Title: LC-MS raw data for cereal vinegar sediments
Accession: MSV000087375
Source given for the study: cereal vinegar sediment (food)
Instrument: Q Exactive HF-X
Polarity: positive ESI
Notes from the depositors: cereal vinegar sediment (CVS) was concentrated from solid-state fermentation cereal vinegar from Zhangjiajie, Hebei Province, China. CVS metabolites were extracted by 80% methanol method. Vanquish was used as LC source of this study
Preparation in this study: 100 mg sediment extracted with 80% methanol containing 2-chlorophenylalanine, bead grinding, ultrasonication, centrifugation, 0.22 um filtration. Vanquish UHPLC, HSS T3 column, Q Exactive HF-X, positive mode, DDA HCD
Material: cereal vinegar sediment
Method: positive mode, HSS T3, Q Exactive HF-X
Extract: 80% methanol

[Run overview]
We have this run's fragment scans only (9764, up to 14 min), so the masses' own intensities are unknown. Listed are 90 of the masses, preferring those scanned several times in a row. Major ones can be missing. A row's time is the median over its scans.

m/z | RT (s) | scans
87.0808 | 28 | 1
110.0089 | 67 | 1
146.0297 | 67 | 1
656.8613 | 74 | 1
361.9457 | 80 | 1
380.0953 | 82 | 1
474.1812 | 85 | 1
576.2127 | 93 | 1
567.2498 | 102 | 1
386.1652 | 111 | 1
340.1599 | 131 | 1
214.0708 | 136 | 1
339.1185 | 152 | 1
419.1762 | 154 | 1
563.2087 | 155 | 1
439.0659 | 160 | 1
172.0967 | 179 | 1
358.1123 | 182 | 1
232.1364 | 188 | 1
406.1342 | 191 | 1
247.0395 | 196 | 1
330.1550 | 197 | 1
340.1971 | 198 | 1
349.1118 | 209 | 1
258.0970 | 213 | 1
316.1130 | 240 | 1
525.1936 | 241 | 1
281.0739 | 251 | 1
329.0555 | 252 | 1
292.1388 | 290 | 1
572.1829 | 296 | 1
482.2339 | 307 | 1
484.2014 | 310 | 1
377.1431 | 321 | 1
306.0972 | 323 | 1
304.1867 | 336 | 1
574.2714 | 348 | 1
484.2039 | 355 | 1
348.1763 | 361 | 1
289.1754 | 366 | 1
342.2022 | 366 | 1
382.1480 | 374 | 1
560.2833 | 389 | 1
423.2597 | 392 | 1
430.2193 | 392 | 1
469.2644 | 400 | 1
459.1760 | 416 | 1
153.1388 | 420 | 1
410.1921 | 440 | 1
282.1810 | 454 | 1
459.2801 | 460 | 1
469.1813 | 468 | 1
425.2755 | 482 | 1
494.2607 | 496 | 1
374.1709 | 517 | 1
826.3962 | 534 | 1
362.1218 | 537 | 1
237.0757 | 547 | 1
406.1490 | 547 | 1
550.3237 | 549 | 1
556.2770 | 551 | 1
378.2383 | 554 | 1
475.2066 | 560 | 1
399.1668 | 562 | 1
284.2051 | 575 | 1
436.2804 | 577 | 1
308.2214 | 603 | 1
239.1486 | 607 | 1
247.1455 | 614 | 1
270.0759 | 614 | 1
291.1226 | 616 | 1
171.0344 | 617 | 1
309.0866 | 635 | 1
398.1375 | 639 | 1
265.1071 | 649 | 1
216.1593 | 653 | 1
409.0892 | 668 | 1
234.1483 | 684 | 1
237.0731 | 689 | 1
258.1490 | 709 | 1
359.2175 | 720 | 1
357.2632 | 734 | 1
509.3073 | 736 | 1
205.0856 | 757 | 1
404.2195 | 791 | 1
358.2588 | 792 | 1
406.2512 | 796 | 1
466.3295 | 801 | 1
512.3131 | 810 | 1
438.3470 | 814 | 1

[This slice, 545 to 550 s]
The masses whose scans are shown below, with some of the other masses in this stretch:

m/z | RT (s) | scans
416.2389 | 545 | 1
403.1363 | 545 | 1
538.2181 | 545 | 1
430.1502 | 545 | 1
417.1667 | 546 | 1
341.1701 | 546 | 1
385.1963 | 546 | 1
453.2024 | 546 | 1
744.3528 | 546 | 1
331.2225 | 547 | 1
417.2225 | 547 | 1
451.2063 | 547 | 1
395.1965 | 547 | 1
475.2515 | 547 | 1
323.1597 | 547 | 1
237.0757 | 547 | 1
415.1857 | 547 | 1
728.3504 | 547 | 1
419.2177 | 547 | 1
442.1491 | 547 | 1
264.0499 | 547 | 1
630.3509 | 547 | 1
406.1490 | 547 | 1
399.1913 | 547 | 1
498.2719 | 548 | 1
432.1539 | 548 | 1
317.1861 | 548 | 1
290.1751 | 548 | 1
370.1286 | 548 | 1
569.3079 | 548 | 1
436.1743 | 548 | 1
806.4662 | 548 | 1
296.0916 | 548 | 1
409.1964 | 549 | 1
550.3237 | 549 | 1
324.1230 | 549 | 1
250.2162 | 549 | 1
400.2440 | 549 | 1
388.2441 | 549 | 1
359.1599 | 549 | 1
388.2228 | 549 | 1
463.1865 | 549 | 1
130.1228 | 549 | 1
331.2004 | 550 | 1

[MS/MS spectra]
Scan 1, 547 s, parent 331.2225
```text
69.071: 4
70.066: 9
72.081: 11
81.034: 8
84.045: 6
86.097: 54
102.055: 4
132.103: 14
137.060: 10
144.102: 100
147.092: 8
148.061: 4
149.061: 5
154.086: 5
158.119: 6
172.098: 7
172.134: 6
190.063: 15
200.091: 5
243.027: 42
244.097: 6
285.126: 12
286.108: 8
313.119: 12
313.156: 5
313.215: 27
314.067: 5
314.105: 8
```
Tentative composition C16H31N2O5+. (p = 0.81). Likely class: Carboxylic acids and derivatives.
Candidates for C16H30N2O5 [M+H]+, with the chance of each:
  CC(C)CC(NC(=O)C(NC(=O)OC(C)(C)C)C(C)C)C(=O)O: 0.07
  CCCCCC(CC(=O)NO)C(=O)NC(CC(C)C)C(=O)OC: 0.04
  not listed: 0.89
Peaks:
  69.071 C5H9+
  70.066 C4H8N+
  72.081 C4H10N+
  81.034 C5H5O+
  84.045 C4H6NO+
  86.097 C5H12N+
  102.055 C4H8NO2+
  132.103 C6H14NO2+
  137.060 C8H9O2+
  144.102 C7H14NO2+
  147.092 C9H11N2+
  148.061 C5H10NO4+
  149.061 C9H9O2+
  154.086 C8H12NO2+
  158.119 C8H16NO2+
  172.098 C8H14NO3+
  172.134 C9H18NO2+

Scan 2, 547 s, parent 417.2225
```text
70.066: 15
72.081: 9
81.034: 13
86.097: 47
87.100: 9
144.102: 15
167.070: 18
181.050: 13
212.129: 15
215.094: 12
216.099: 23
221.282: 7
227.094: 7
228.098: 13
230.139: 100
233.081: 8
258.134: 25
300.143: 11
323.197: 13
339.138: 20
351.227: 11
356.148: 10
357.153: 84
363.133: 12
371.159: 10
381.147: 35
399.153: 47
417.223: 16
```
Small ions: 86.097 C5H12N+, 81.034 C5H5O+, 72.081 C4H10N+, 70.066 C4H8N+. Commonly read as 86.097 (leucine or isoleucine immonium), 70.066 (proline immonium), though other structures fit. No confident formula. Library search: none.

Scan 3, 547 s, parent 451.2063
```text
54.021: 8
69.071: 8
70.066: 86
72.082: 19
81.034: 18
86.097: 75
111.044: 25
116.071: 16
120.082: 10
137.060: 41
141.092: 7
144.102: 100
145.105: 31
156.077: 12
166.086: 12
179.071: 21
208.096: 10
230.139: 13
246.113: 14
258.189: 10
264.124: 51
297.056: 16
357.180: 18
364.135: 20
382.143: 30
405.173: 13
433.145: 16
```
Small ions: 156.077 C6H10N3O2+, 144.102 C7H14NO2+, 120.082 C8H10N+, 116.071 C5H10NO2+, 111.044 C6H7O2+, 86.097 C5H12N+, 81.034 C5H5O+, 72.082 C4H10N+, 70.066 C4H8N+, 69.071 C5H9+. Commonly read as 86.097 (leucine or isoleucine immonium), 70.066 (proline immonium), though other structures fit. No confident formula. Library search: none.

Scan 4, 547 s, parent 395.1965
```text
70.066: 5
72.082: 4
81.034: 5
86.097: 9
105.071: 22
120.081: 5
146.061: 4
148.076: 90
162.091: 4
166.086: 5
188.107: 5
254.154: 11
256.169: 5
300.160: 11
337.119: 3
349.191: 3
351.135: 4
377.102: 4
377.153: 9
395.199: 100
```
Small ions: 120.081 C8H10N+, 105.071 C8H9+, 86.097 C5H12N+, 81.034 C5H5O+, 70.066 C4H8N+. No confident formula. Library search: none.

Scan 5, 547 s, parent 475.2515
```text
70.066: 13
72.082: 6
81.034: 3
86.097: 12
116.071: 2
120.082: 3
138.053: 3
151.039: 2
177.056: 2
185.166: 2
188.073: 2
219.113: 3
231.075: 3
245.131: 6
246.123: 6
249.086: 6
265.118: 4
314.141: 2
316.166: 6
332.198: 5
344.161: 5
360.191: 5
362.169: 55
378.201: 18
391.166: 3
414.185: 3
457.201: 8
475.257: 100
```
Likely formula C22H36N4O6 ([M+Na]+, ion C22H36N4NaO6+). (p = 0.98).
Peaks:
  70.066 C4H8N+
  72.082 C4H10N+
  81.034 C5H5O+
  86.097 C5H12N+
  120.082 C8H10N+
  138.053 C5H9NNaO2+
  177.056 C10H9O3+
  219.113 C12H15N2O2+
  231.075 C10H12N2NaO3+
  246.123 C11H17N3NaO2+
  249.086 C10H14N2NaO4+
  332.198 C18H26N3O3+
  360.191 C17H27N3NaO4+
  362.169 C16H25N3NaO5+
  378.201 C17H29N3NaO5+ loss of C5H7NO
  475.257 precursor

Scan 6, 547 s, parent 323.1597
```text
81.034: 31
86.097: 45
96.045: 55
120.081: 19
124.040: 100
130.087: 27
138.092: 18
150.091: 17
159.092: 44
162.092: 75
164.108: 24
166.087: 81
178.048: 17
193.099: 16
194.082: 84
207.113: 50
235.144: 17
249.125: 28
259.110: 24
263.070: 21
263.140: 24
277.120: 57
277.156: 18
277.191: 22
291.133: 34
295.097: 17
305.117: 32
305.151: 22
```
Likely formula C16H22N2O5 ([M+H]+, ion C16H23N2O5+). (p = 0.86).
Peaks:
  81.034 C5H5O+
  86.097 C5H12N+
  96.045 C5H6NO+
  120.081 C8H10N+
  124.040 C6H6NO2+
  130.087 C6H12NO2+
  138.092 C8H12NO+
  150.091 C9H12NO+
  159.092 C10H11N2+
  162.092 C10H12NO+
  164.108 C10H14NO+
  166.087 C9H12NO2+
  193.099 C10H13N2O2+
  194.082 C10H12NO3+
  207.113 C11H15N2O2+
  249.125 C13H17N2O3+ loss of C3H6O2
  259.110 C14H15N2O3+
  263.140 C14H19N2O3+ loss of C2H4O2
  277.120 C14H17N2O4+ loss of C2H6O
  277.156 C15H21N2O3+ loss of CH2O2
  305.151 C16H21N2O4+ loss of H2O

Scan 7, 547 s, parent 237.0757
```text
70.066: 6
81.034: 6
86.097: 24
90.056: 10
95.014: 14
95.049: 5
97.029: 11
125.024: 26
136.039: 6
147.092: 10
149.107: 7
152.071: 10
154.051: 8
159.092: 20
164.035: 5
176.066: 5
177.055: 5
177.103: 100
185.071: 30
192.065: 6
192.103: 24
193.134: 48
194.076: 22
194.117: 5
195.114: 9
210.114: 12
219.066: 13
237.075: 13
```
Neutral losses: H2O to 219.066. Small ions: 125.024 C6H5O3+, 97.029 C5H5O2+, 95.049 C6H7O+, 95.014 C5H3O2+, 90.056 C3H8NO2+, 86.097 C5H12N+, 81.034 C5H5O+, 70.066 C4H8N+. Commonly read as 86.097 (leucine or isoleucine immonium), though other structures fit. No confident formula. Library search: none.

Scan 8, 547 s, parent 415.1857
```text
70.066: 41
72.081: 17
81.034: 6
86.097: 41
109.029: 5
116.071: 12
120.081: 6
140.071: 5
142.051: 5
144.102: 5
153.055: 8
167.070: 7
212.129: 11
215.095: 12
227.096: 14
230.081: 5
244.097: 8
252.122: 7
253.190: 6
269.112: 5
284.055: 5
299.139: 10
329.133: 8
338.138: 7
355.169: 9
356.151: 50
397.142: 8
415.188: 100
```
Tentative composition C22H27N2O6+. (p = 0.54).
Candidates for C22H26N2O6 [M+H]+, with the chance of each:
  NC(=O)CC(c1ccc2c(c1)OCCO2)c1oc(CN2CCCCC2)cc(=O)c1O: 0.18
  not listed: 0.82
Peaks:
  70.066 C4H8N+
  72.081 C4H10N+
  81.034 C5H5O+
  86.097 C5H12N+
  109.029 C6H5O2+
  116.071 C5H10NO2+
  120.081 C8H10N+
  140.071 C7H10NO2+
  142.051 C6H8NO3+
  144.102 C7H14NO2+
  153.055 C8H9O3+
  212.129 C11H18NO3+
  215.095 C13H13NO2+•
  227.096 C14H13NO2+•
  244.097 C14H14NO3+
  299.139 C14H21NO6+•
  356.151 C20H22NO5+ loss of C2H5NO
  415.188 precursor

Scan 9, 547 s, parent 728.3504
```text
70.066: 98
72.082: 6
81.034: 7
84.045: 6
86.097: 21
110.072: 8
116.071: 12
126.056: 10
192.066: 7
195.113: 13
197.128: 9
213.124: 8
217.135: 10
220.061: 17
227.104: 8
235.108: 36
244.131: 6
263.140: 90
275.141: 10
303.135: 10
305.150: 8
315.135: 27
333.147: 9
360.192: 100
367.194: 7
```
Small ions: 126.056 C6H8NO2+, 116.071 C5H10NO2+, 110.072 C5H8N3+, 86.097 C5H12N+, 84.045 C4H6NO+, 70.066 C4H8N+. Commonly read as 86.097 (leucine or isoleucine immonium), 70.066 (proline immonium), though other structures fit. No confident formula. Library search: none.

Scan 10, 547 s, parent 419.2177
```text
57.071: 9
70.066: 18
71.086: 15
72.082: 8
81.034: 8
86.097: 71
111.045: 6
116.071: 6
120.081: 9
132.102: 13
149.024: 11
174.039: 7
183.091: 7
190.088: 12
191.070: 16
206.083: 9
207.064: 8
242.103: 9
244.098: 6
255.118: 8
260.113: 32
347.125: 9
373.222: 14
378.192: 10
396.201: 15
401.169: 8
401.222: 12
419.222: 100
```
Small ions: 132.102 C6H14NO2+, 120.081 C8H10N+, 116.071 C5H10NO2+, 111.045 C6H7O2+, 86.097 C5H12N+, 81.034 C5H5O+, 72.082 C4H10N+, 71.086 C5H11+, 70.066 C4H8N+, 57.071 C4H9+. Commonly read as 86.097 (leucine or isoleucine immonium), 70.066 (proline immonium), though other structures fit. Ranked ion formulas (unconfirmed): C22H31N2O6+, score 0.33. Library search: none.

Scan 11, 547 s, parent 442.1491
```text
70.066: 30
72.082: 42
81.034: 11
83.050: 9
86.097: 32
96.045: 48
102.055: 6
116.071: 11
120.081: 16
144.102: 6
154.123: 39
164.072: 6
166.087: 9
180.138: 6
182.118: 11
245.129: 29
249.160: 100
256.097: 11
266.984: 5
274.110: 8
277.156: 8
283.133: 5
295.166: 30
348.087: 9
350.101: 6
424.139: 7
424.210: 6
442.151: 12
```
Small ions: 154.123 C9H16NO+, 144.102 C7H14NO2+, 120.081 C8H10N+, 116.071 C5H10NO2+, 102.055 C4H8NO2+, 96.045 C5H6NO+, 86.097 C5H12N+, 83.050 C5H7O+, 81.034 C5H5O+, 72.082 C4H10N+, 70.066 C4H8N+. Commonly read as 120.081 (phenylalanine immonium), 86.097 (leucine or isoleucine immonium), 70.066 (proline immonium), though other structures fit. No confident formula. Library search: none.

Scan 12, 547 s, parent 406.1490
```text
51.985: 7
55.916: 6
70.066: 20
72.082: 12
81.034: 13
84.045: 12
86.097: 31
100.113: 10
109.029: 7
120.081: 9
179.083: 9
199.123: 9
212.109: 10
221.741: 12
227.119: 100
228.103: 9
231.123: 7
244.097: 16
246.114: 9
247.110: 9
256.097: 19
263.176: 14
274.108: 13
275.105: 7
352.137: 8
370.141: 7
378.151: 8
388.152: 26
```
Neutral losses: C5H8O4 to 274.108, C6H10O5 to 244.097. Small ions: 120.081 C8H10N+, 109.029 C6H5O2+, 100.113 C6H14N+, 84.045 C4H6NO+, 81.034 C5H5O+, 70.066 C4H8N+. Commonly read as 70.066 (proline immonium), though other structures fit. No confident formula. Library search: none.

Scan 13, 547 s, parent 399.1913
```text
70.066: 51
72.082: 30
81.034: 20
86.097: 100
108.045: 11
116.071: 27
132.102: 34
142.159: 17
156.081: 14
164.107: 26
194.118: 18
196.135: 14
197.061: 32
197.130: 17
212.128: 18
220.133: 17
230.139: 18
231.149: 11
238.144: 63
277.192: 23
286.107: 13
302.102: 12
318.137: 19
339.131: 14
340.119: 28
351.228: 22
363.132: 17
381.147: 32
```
Neutral losses: C3H9N to 340.119. Small ions: 156.081 C11H10N+, 142.159 C9H20N+, 132.102 C6H14NO2+, 116.071 C5H10NO2+, 108.045 C6H6NO+, 86.097 C5H12N+, 81.034 C5H5O+, 72.082 C4H10N+. Commonly read as 86.097 (leucine or isoleucine immonium), though other structures fit. No confident formula. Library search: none.

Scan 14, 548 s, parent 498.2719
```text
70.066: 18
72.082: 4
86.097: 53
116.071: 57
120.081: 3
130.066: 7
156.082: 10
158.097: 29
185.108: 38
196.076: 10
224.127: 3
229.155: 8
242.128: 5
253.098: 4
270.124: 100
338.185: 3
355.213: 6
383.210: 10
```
Likely formula C26H35N5O5 ([M+H]+, ion C26H36N5O5+). (p = 0.99).
Peaks:
  70.066 C4H8N+
  86.097 C5H12N+
  116.071 C5H10NO2+
  130.066 C9H8N+
  156.082 C11H10N+
  158.097 C11H12N+
  185.108 C12H13N2+
  196.076 C13H10NO+
  229.155 C11H21N2O3+
  270.124 C15H16N3O2+
  355.213 C20H27N4O2+
  383.210 C21H27N4O3+

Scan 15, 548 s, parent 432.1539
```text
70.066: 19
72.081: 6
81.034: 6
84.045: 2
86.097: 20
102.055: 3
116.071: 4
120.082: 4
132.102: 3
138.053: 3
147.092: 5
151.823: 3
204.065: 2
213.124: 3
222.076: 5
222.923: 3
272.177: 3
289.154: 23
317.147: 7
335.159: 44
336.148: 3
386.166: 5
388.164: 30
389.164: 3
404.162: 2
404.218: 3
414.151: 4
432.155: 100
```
Small ions: 147.092 C9H11N2+, 120.082 C8H10N+, 116.071 C5H10NO2+, 102.055 C4H8NO2+, 86.097 C5H12N+, 84.045 C4H6NO+, 81.034 C5H5O+, 72.081 C4H10N+, 70.066 C4H8N+. Commonly read as 86.097 (leucine or isoleucine immonium), 70.066 (proline immonium), though other structures fit. No confident formula. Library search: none.

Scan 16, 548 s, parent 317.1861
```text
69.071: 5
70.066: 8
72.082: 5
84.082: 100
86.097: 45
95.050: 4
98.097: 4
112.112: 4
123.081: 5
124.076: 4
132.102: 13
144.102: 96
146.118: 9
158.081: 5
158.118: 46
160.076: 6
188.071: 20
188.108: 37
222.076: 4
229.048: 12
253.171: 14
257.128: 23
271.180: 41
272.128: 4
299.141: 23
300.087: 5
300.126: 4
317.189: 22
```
Tentative composition C18H25N2O3+. (p = 0.88).
Peaks:
  69.071 C5H9+
  70.066 C4H8N+
  72.082 C4H10N+
  84.082 C5H10N+
  86.097 C5H12N+
  123.081 C8H11O+
  124.076 C7H10NO+
  132.102 C6H14NO2+
  144.102 C7H14NO2+
  146.118 C7H16NO2+
  158.081 C7H12NO3+
  158.118 C8H16NO2+
  160.076 C10H10NO+
  188.071 C11H10NO2+
  188.108 C12H14NO+
  253.171 C17H21N2+ loss of CH2O2 + H2O
  317.189 precursor

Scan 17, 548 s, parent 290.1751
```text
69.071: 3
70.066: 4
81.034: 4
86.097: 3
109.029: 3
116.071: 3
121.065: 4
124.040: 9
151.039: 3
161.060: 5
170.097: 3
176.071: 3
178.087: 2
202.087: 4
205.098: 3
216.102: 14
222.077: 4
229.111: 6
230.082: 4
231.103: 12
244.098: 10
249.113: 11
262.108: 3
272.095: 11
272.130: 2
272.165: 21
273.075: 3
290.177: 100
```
Tentative composition C17H24NO3+. (p = 0.72).
Peaks:
  69.071 C5H9+
  70.066 C4H8N+
  81.034 C5H5O+
  86.097 C5H12N+
  109.029 C6H5O2+
  116.071 C5H10NO2+
  121.065 C8H9O+
  124.040 C6H6NO2+
  151.039 C8H7O3+
  161.060 C10H9O2+
  170.097 C12H12N+
  176.071 C10H10NO2+
  178.087 C10H12NO2+
  202.087 C12H12NO2+ loss of C5H12O
  216.102 C13H14NO2+ loss of C4H10O
  229.111 C14H15NO2+•
  231.103 C14H15O3+ loss of C3H9N
  272.165 C17H22NO2+ loss of H2O
  290.177 precursor

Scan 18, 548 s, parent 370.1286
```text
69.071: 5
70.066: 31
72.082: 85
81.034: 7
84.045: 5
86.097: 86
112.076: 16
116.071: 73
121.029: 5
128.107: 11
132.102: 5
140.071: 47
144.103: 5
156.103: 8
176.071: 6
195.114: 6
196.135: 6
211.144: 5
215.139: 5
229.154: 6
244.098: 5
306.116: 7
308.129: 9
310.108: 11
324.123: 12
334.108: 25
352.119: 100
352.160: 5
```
Level 4: C20H19NO6 | [M+H]+.
Peaks:
  69.071 C5H9+
  70.066 C4H8N+
  72.082 C4H10N+
  81.034 C5H5O+
  84.045 C4H6NO+
  86.097 C5H12N+
  112.076 C6H10NO+
  116.071 C5H10NO2+
  121.029 C7H5O2+
  140.071 C7H10NO2+
  156.103 C8H14NO2+
  176.071 C10H10NO2+
  244.098 C14H14NO3+
  308.129 C19H18NO3+ loss of CH2O3
  334.108 C20H16NO4+ loss of 2 H2O
  352.119 C20H18NO5+ loss of H2O

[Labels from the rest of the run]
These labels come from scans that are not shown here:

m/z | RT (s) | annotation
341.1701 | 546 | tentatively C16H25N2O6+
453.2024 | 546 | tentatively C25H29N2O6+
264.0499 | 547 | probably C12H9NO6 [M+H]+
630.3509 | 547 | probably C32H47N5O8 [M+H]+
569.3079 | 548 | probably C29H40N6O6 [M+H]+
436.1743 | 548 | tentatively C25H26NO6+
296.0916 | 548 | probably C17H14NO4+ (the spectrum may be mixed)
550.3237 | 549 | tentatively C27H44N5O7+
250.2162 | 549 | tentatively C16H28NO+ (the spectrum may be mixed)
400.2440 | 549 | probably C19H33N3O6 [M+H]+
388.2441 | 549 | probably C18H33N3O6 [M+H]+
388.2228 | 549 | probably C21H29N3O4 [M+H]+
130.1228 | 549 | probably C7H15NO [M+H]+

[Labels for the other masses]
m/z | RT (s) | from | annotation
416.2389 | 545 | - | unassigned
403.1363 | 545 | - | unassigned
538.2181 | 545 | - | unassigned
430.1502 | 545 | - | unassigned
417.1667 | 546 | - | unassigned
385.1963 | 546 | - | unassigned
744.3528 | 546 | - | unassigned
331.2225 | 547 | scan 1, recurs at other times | tentatively C16H31N2O5+ (perhaps background, or a peak's tail)
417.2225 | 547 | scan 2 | unassigned
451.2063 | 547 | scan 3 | unassigned
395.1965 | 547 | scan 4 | unassigned
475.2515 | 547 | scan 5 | probably C22H36N4O6 [M+Na]+
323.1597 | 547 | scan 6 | probably C16H22N2O5 [M+H]+
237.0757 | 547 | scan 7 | unassigned
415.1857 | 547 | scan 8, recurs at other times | tentatively C22H27N2O6+ (perhaps background, or a peak's tail)
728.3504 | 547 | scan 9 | unassigned
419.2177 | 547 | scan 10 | unassigned
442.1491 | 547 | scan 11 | unassigned
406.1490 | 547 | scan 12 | unassigned
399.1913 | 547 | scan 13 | unassigned
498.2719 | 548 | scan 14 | probably C26H35N5O5 [M+H]+
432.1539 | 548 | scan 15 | unassigned
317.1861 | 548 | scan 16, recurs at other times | tentatively C18H25N2O3+ (perhaps background, or a peak's tail)
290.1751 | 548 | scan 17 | tentatively C17H24NO3+
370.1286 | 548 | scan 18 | probably C20H19NO6 [M+H]+
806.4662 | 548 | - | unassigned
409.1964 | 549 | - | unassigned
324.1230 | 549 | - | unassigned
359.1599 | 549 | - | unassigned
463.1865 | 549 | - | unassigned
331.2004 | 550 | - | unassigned